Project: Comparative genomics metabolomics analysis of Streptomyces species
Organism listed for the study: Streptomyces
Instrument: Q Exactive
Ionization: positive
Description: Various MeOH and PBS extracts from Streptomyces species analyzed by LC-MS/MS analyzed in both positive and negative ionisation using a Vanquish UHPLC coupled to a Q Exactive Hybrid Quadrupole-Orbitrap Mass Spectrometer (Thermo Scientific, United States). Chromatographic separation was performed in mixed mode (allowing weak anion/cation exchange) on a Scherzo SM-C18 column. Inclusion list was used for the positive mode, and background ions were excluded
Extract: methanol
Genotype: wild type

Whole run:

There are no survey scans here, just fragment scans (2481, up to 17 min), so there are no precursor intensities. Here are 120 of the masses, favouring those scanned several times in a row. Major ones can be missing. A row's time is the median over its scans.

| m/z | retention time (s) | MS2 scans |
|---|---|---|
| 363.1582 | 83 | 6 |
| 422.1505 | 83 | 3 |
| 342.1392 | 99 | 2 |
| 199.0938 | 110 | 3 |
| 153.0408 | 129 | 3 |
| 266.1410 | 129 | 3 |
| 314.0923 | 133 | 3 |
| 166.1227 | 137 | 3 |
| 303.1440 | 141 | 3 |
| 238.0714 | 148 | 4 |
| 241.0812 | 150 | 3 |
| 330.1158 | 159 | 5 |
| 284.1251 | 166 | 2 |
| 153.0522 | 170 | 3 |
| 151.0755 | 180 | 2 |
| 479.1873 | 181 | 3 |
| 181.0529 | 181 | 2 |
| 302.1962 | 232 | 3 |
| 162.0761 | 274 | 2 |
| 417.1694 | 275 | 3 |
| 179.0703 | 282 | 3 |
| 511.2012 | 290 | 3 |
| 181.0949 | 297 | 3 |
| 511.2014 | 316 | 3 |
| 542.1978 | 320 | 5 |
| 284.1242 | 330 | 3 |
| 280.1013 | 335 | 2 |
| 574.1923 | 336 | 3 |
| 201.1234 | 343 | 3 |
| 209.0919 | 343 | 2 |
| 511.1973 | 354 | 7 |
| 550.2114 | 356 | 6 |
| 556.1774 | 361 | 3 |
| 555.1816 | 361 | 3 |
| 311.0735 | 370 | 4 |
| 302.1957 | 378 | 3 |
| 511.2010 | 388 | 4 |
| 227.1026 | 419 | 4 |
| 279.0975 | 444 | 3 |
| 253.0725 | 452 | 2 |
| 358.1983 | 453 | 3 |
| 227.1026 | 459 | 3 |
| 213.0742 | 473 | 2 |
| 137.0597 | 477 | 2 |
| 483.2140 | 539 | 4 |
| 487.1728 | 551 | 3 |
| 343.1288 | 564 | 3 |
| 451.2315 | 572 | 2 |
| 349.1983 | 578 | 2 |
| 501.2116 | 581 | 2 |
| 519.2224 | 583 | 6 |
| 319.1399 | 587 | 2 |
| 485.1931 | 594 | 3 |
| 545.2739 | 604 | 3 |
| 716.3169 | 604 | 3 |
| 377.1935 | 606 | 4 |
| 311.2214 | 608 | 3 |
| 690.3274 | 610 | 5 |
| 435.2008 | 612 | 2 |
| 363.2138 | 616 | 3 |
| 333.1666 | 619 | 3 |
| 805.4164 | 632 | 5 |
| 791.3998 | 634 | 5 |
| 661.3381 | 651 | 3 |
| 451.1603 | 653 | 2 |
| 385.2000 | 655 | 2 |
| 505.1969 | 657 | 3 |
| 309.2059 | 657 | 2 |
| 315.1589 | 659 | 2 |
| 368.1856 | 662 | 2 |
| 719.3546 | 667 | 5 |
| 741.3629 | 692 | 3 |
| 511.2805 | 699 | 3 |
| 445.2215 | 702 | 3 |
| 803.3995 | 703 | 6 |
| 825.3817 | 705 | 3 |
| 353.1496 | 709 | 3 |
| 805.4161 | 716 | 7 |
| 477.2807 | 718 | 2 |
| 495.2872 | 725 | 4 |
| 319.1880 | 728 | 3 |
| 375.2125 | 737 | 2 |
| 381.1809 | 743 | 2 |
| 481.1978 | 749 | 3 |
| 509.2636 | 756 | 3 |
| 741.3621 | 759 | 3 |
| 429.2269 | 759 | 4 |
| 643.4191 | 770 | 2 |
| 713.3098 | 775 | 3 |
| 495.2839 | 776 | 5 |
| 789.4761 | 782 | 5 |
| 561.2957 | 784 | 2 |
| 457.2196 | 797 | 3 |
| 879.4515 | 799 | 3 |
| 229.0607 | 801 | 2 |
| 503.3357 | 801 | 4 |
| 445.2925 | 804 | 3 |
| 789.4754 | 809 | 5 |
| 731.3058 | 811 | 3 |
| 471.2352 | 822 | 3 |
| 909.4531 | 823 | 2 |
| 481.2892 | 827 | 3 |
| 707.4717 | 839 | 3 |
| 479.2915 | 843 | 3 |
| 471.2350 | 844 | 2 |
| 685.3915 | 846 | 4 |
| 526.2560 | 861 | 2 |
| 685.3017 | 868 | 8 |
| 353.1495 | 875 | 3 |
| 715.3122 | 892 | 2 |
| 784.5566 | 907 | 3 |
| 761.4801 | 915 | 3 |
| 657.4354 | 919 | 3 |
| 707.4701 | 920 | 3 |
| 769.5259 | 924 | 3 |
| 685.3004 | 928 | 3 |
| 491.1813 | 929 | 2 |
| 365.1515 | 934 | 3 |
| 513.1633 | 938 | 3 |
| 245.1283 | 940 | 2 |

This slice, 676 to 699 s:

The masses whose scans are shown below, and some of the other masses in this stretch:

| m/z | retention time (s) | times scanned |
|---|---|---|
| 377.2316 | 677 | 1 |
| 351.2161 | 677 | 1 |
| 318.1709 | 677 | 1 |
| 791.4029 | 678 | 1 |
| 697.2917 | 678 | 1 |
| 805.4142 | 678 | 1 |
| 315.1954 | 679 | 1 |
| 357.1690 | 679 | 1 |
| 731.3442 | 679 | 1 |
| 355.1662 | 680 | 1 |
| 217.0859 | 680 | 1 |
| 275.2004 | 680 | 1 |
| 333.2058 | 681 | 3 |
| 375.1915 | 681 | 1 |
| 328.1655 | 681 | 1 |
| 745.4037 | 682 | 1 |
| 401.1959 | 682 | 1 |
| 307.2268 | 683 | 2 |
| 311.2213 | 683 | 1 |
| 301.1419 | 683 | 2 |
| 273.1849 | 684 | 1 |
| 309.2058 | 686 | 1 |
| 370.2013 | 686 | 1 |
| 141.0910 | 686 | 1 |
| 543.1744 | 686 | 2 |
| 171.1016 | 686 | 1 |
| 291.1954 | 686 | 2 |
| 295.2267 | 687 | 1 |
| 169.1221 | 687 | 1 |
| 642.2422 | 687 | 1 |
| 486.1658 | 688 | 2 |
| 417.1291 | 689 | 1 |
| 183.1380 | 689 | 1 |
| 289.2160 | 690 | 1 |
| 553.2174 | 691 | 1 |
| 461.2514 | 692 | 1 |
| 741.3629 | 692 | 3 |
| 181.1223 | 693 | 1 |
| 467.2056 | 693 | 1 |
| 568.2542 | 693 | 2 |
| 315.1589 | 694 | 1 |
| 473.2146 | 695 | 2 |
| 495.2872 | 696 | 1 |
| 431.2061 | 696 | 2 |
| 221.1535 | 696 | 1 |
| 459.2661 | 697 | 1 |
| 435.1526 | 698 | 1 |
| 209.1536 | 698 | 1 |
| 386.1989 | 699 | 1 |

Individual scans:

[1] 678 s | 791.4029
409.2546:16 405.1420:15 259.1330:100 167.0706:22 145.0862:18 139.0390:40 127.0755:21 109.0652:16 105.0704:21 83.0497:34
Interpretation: Small ions: 167.0706 C9H11O3+, 145.0862 C7H13O3+, 139.0390 C7H7O3+, 127.0755 C7H11O2+, 109.0652 C7H9O+, 105.0704 C8H9+, 83.0497 C5H7O+.

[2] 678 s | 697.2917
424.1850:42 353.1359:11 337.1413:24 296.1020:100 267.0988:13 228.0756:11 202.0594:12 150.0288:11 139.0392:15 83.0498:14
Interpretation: Small ions: 139.0392 C7H7O3+.

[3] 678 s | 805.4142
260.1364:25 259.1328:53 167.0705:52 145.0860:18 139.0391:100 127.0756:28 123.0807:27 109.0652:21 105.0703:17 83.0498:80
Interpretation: The ion is C46H61O12+.
Annotated peaks: 83.0498: C5H7O+ | 105.0703: C8H9+ | 109.0652: C7H9O+ | 123.0807: C8H11O+ | 127.0756: C7H11O2+ | 139.0391: C7H7O3+ | 145.0860: C7H13O3+ | 167.0705: C9H11O3+ | 259.1328: C16H19O3+

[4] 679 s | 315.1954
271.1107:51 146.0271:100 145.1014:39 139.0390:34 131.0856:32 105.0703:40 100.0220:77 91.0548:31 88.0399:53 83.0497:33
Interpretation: Small ions: 145.1014 C11H13+, 139.0390 C7H7O3+, 131.0856 C10H11+, 105.0703 C8H9+, 91.0548 C7H7+, 88.0399 C3H6NO2+, 83.0497 C5H7O+.

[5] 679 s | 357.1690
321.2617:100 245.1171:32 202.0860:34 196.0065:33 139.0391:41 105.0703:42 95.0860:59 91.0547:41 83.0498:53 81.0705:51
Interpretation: Small ions: 139.0391 C7H7O3+, 105.0703 C8H9+, 95.0860 C7H11+, 91.0547 C7H7+, 83.0498 C5H7O+, 81.0705 C6H9+.

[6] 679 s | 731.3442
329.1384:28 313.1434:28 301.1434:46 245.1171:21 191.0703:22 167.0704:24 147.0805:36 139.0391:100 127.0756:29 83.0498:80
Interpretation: Small ions: 139.0391 C7H7O3+, 127.0756 C7H11O2+.

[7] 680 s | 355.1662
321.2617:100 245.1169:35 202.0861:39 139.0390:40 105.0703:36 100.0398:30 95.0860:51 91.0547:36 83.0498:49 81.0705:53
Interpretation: Tentative composition C20H23N2O4+. A better scan would help confirm this.
Annotated peaks: 81.0705: C6H9+ | 83.0498: C5H7O+ | 91.0547: C7H7+ | 95.0860: C7H11+ | 100.0398: C4H6NO2+ | 105.0703: C8H9+ | 139.0390: C7H7O3+ | 202.0861: C12H12NO2+ | 245.1169: C15H17O3+

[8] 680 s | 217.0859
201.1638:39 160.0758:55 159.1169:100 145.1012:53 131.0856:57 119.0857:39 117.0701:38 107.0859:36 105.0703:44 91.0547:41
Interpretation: Losses from the precursor: C3H2O3 to 131.0856. Small ions: 145.1012 C11H13+, 131.0856 C10H11+, 119.0857 C9H11+, 117.0701 C9H9+, 107.0859 C8H11+, 105.0703 C8H9+, 91.0547 C7H7+.

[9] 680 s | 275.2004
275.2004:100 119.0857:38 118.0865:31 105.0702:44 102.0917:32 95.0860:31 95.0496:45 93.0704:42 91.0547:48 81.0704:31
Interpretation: The ion is C18H27O2+.
Annotated peaks: 81.0704: C6H9+ | 91.0547: C7H7+ | 93.0704: C7H9+ | 95.0496: C6H7O+ | 95.0860: C7H11+ | 105.0702: C8H9+ | 119.0857: C9H11+ | 275.2004: precursor

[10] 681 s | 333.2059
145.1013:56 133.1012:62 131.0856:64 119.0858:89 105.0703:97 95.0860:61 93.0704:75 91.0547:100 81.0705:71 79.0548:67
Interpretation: The ion is C20H29O4+.
Annotated peaks: 79.0548: C6H7+ | 81.0705: C6H9+ | 91.0547: C7H7+ | 93.0704: C7H9+ | 95.0860: C7H11+ | 105.0703: C8H9+ | 119.0858: C9H11+ | 131.0856: C10H11+ | 133.1012: C10H13+ | 145.1013: C11H13+

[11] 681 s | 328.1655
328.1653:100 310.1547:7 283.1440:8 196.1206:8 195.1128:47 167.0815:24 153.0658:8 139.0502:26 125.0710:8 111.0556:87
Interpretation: C18H22N3O3+; most likely C18H21N3O3 as [M+H]+. No structure assigned.
Annotated peaks: 111.0556: C5H7N2O+ | 125.0710: C6H9N2O+ | 139.0502: C6H7N2O2+ | 153.0658: C7H9N2O2+ | 167.0815: C8H11N2O2+ | 195.1128: C10H15N2O2+ | 283.1440: C17H19N2O2+ loss of CH3NO | 310.1547: C18H20N3O2+ loss of H2O | 328.1653: precursor
Possible structures for C18H21N3O3 [M+H]+ (probability): COc1nc(CC(C)C)c(=O)[nH]c1Cc1c[nH]c2ccc(O)cc12, p=0.07 | COc1c(Cc2c[nH]c3ccccc23)nc(O)c(CC(C)C)[n+]1[O-], p=0.05 | none of these, p=0.88

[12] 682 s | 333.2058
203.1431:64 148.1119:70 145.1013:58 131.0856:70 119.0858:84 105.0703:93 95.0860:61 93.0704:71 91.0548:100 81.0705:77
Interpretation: C20H29O4+; most likely C20H28O4 as [M+H]+. No structure assigned.
Annotated peaks: 81.0705: C6H9+ | 91.0548: C7H7+ | 93.0704: C7H9+ | 95.0860: C7H11+ | 105.0703: C8H9+ | 119.0858: C9H11+ | 131.0856: C10H11+ | 145.1013: C11H13+ | 203.1431: C14H19O+

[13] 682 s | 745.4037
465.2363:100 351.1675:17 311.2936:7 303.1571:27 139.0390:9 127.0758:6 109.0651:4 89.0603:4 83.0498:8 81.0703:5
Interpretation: Small ions: 139.0390 C7H7O3+, 127.0758 C7H11O2+.

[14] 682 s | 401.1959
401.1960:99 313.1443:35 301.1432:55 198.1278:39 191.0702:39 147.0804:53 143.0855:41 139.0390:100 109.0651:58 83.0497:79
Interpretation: The ion is C23H29O6+.
Annotated peaks: 83.0497: C5H7O+ | 109.0651: C7H9O+ | 139.0390: C7H7O3+ | 143.0855: C11H11+ | 147.0804: C10H11O+ | 191.0702: C11H11O3+ | 301.1432: C18H21O4+ | 313.1443: C19H21O4+ loss of C4H8O2 | 401.1960: precursor

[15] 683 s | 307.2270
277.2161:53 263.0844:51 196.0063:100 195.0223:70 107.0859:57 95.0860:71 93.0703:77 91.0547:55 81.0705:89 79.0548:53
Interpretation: The ion is C19H31O3+.
Annotated peaks: 79.0548: C6H7+ | 81.0705: C6H9+ | 91.0547: C7H7+ | 93.0703: C7H9+ | 95.0860: C7H11+ | 107.0859: C8H11+ | 277.2161: C18H29O2+ loss of CH2O

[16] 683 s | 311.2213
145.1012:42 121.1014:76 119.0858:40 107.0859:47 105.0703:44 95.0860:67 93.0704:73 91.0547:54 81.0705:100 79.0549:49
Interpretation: The ion is C18H31O4+.
Annotated peaks: 79.0549: C6H7+ | 81.0705: C6H9+ | 91.0547: C7H7+ | 93.0704: C7H9+ | 95.0860: C7H11+ | 105.0703: C8H9+ | 107.0859: C8H11+ | 119.0858: C9H11+ | 121.1014: C9H13+ | 145.1012: C11H13+

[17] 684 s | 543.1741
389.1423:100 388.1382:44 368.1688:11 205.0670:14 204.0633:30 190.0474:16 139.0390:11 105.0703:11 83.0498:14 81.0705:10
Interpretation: Small ions: 139.0390 C7H7O3+, 105.0703 C8H9+, 83.0498 C5H7O+, 81.0705 C6H9+.

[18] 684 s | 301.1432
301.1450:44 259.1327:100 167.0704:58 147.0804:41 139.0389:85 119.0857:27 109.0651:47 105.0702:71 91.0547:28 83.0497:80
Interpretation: The ion is C18H21O4+.
Annotated peaks: 83.0497: C5H7O+ | 91.0547: C7H7+ | 105.0702: C8H9+ | 109.0651: C7H9O+ | 119.0857: C9H11+ | 139.0389: C7H7O3+ | 147.0804: C10H11O+ | 167.0704: C9H11O3+ | 259.1327: C16H19O3+ loss of C2H2O | 301.1450: precursor

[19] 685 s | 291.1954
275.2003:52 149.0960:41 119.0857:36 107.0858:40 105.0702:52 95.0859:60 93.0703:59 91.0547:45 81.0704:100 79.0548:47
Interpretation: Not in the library, but it fragments like 8-[3-oxo-2-[(E)-pent-2-enyl]cyclopenten-1-yl]octanoic acid (CCC=CCC1=C(CCCCCCCC(=O)O)CCC1=O) offset by -2.0157 = -H2. That gives C18H26O3 ([M+H]+). The scaffold is a hypothesis.
Annotated peaks: 79.0548: C6H7+ | 81.0704: C6H9+ | 91.0547: C7H7+ | 93.0703: C7H9+ | 95.0859: C7H11+ | 105.0702: C8H9+ | 107.0858: C8H11+ | 119.0857: C9H11+ | 149.0960: C10H13O+

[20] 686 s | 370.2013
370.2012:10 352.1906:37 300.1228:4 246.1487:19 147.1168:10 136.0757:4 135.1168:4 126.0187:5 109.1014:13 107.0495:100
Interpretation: The ion is C22H28NO4+. Likely class: Phenols.
Annotated peaks: 107.0495: C7H7O+ | 109.1014: C8H13+ | 126.0187: C5H4NO3+ | 135.1168: C10H15+ | 136.0757: C8H10NO+ | 147.1168: C11H15+ | 246.1487: C15H20NO2+ | 300.1228: C17H18NO4+ loss of C5H10 | 352.1906: C22H26NO3+ loss of H2O | 370.2012: precursor

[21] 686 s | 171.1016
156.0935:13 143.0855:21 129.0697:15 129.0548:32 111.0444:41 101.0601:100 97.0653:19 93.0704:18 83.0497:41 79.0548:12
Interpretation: The ion is C9H15O3+.
Annotated peaks: 79.0548: C6H7+ loss of C3H8O3 | 83.0497: C5H7O+ loss of C4H8O2 | 93.0704: C7H9+ loss of C2H6O3 | 97.0653: C6H9O+ loss of C3H6O2 | 101.0601: C5H9O2+ loss of C4H6O | 111.0444: C6H7O2+ loss of C3H8O | 129.0548: C6H9O3+ loss of C3H6

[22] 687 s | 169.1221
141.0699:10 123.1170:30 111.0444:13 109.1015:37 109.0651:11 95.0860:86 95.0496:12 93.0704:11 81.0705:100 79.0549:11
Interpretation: The ion is C10H17O2+.
Annotated peaks: 79.0549: C6H7+ loss of C4H10O2 | 81.0705: C6H9+ loss of C4H8O2 | 93.0704: C7H9+ loss of C3H8O2 | 95.0496: C6H7O+ loss of C4H10O | 95.0860: C7H11+ loss of C3H6O2 | 109.0651: C7H9O+ loss of C3H8O | 109.1015: C8H13+ loss of C2H4O2 | 111.0444: C6H7O2+ loss of C4H10 | 123.1170: C9H15+ loss of CH2O2

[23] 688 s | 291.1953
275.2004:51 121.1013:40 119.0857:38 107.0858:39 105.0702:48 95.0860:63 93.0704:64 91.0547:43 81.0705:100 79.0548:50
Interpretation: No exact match. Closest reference: FA 18:4;O ([M+H-H2O]+ 275.2006), shifted by +15.9949 (+O). Ion formula C18H27O3+. Suggests an extra oxygen (hydroxylated or oxidized form). The scaffold is a hypothesis.
Annotated peaks: 79.0548: C6H7+ | 81.0705: C6H9+ | 91.0547: C7H7+ | 93.0704: C7H9+ | 95.0860: C7H11+ | 105.0702: C8H9+ | 107.0858: C8H11+ | 119.0857: C9H11+ | 121.1013: C9H13+

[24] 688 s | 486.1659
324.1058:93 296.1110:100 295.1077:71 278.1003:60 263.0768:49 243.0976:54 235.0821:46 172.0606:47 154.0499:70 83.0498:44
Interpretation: Small ions: 172.0606 C7H10NO4+, 154.0499 C7H8NO3+.

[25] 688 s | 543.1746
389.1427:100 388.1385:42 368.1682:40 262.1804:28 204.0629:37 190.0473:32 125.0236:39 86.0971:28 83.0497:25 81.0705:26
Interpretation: Small ions: 125.0236 C6H5O3+, 86.0971 C5H12N+, 83.0497 C5H7O+.

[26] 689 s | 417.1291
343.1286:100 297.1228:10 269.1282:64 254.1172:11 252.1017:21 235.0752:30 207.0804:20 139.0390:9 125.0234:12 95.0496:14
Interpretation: [M+H]+ of C20H20N2O8; best candidate, uncertain: N,N'-diformyldityrosine, O=CNC(Cc1ccc(O)c(-c2cc(CC(NC=O)C(=O)O)ccc2O)c1)C(=O)O. Likely class: Carboxylic acids and derivatives.
Annotated peaks: 95.0496: C6H7O+ | 125.0234: C6H5O3+ | 139.0390: C7H7O3+ | 207.0804: C15H11O+ | 235.0752: C16H11O2+ | 252.1017: C16H14NO2+ | 254.1172: C16H16NO2+ | 269.1282: C16H17N2O2+ | 343.1286: C18H19N2O5+ loss of C2H2O3
Possible structures for C20H20N2O8 [M+H]+ (probability): N,N'-diformyldityrosine, O=CNC(Cc1ccc(O)c(-c2cc(CC(NC=O)C(=O)O)ccc2O)c1)C(=O)O, p=0.58 | none of these, p=0.42

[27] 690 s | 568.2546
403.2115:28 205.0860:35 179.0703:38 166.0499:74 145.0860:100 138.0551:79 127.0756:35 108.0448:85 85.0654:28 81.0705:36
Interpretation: Formula candidates: C31H38NO9+ 0.72. Assuming C31H38NO9+: assigned product ions: 403.2115 C23H31O6+, 205.0860 C12H13O3+, 179.0703 C10H11O3+, 166.0499 C8H8NO3+, 145.0860 C7H13O3+, 138.0551 C7H8NO2+, 127.0756 C7H11O2+, 108.0448 C6H6NO+, 85.0654 C5H9O+, 81.0705 C6H9+.

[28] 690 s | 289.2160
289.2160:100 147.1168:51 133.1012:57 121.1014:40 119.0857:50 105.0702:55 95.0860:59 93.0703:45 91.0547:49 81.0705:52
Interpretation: The ion is C19H29O2+.
Annotated peaks: 81.0705: C6H9+ | 91.0547: C7H7+ | 93.0703: C7H9+ | 95.0860: C7H11+ | 105.0702: C8H9+ | 119.0857: C9H11+ | 121.1014: C9H13+ | 133.1012: C10H13+ | 147.1168: C11H15+ | 289.2160: precursor

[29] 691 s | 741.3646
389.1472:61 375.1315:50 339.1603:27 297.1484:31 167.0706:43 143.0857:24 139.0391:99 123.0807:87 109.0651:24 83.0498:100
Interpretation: Small ions: 167.0706 C9H11O3+, 143.0857 C11H11+, 139.0391 C7H7O3+, 123.0807 C8H11O+, 109.0651 C7H9O+.

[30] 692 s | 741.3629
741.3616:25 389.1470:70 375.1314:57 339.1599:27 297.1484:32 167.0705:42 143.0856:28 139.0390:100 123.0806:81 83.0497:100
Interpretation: Small ions: 167.0705 C9H11O3+, 143.0856 C11H11+, 139.0390 C7H7O3+, 123.0806 C8H11O+, 83.0497 C5H7O+.

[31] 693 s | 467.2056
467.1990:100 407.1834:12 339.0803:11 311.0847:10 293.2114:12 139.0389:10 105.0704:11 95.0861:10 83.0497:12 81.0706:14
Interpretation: Small ions: 139.0389 C7H7O3+, 105.0704 C8H9+, 95.0861 C7H11+, 83.0497 C5H7O+.

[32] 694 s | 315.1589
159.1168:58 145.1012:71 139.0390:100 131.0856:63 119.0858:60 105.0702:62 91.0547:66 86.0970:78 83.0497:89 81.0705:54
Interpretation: Small ions: 159.1168 C12H15+, 145.1012 C11H13+, 139.0390 C7H7O3+, 131.0856 C10H11+, 119.0858 C9H11+, 105.0702 C8H9+, 91.0547 C7H7+, 86.0970 C5H12N+, 83.0497 C5H7O+, 81.0705 C6H9+.

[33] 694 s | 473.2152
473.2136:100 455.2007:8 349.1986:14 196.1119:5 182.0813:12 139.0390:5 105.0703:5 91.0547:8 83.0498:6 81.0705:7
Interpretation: Small ions: 139.0390 C7H7O3+, 105.0703 C8H9+, 91.0547 C7H7+, 83.0498 C5H7O+, 81.0705 C6H9+.

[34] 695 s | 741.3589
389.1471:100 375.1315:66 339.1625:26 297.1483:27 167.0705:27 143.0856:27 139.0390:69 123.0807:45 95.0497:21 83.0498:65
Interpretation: Tentative composition C39H53N2O12+.
Annotated peaks: 83.0498: C5H7O+ | 95.0497: C6H7O+ | 123.0807: C8H11O+ | 139.0390: C7H7O3+ | 143.0856: C11H11+ | 167.0705: C9H11O3+ | 297.1483: C19H21O3+ | 339.1625: C24H21NO+• | 375.1315: C19H21NO7+• | 389.1471: C20H23NO7+•
Possible structures for C39H52N2O12 [M+H]+ (probability): CNCc1c2c(O)c3c(O)c(C)c4c(c3c1O)C(=O)C(C)(OC=CC(OC)C(C)C(OC(C)=O)C(C)C(O)C(C)C(O)C(C)C=CC=C(C)C(=O)N2)O4, p=0.32 | none of these, p=0.68

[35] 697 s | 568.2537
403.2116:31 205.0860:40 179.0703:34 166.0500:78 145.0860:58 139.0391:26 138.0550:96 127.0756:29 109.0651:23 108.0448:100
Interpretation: Formula candidates: C31H38NO9+ 0.65. If right, neutral C31H37NO9, [M+H]+. Assuming C31H38NO9+: assigned product ions: 403.2116 C23H31O6+, 205.0860 C12H13O3+, 179.0703 C10H11O3+, 166.0500 C8H8NO3+, 145.0860 C7H13O3+, 139.0391 C7H7O3+, 138.0550 C7H8NO2+, 127.0756 C7H11O2+, 109.0651 C7H9O+, 108.0448 C6H6NO+.

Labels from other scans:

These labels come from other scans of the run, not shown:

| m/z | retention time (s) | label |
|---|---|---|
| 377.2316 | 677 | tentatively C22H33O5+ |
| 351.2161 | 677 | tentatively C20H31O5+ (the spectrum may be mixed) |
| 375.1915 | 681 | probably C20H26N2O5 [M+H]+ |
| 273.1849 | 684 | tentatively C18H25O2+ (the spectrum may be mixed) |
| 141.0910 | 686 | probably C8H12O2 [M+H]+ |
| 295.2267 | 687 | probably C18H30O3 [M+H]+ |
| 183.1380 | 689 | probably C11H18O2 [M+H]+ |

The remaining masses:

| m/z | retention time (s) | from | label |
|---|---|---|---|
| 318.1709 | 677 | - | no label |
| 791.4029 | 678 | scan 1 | no label |
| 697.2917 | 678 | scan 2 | no label |
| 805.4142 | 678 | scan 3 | C46H61O12+ |
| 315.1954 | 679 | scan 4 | no label |
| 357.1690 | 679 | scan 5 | no label |
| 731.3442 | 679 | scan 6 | no label |
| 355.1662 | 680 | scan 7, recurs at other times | tentatively C20H23N2O4+ (perhaps background, or a peak's tail) |
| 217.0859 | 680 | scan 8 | no label |
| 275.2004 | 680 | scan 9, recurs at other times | C18H27O2+ (perhaps background, or a peak's tail) |
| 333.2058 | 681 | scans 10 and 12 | probably C20H28O4 [M+H]+ |
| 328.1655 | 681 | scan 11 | probably C18H21N3O3 [M+H]+ |
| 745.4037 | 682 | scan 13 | no label |
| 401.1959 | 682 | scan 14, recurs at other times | C23H29O6+ (perhaps background, or a peak's tail) |
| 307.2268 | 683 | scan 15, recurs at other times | C19H31O3+ (perhaps background, or a peak's tail) |
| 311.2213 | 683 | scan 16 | C18H31O4+ |
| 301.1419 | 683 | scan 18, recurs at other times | C18H21O4+ (perhaps background, or a peak's tail) |
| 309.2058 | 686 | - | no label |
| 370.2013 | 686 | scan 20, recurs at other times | C22H28NO4+ (perhaps background, or a peak's tail) |
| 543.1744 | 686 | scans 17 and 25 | no label |
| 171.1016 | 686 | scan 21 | C9H15O3+ |
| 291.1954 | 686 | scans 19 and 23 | probably C18H26O3 [M+H]+ |
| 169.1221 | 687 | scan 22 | C10H17O2+ |
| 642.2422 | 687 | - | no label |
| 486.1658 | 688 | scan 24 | no label |
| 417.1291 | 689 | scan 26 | tentatively N,N'-diformyldityrosine, C20H20N2O8 [M+H]+ |
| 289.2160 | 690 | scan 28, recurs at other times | C19H29O2+ (perhaps background, or a peak's tail) |
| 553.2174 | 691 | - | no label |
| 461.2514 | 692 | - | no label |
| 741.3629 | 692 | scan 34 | tentatively C39H53N2O12+ |
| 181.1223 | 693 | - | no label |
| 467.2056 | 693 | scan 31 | no label |
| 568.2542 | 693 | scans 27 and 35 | no label |
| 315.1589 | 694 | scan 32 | no label |
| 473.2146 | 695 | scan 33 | no label |
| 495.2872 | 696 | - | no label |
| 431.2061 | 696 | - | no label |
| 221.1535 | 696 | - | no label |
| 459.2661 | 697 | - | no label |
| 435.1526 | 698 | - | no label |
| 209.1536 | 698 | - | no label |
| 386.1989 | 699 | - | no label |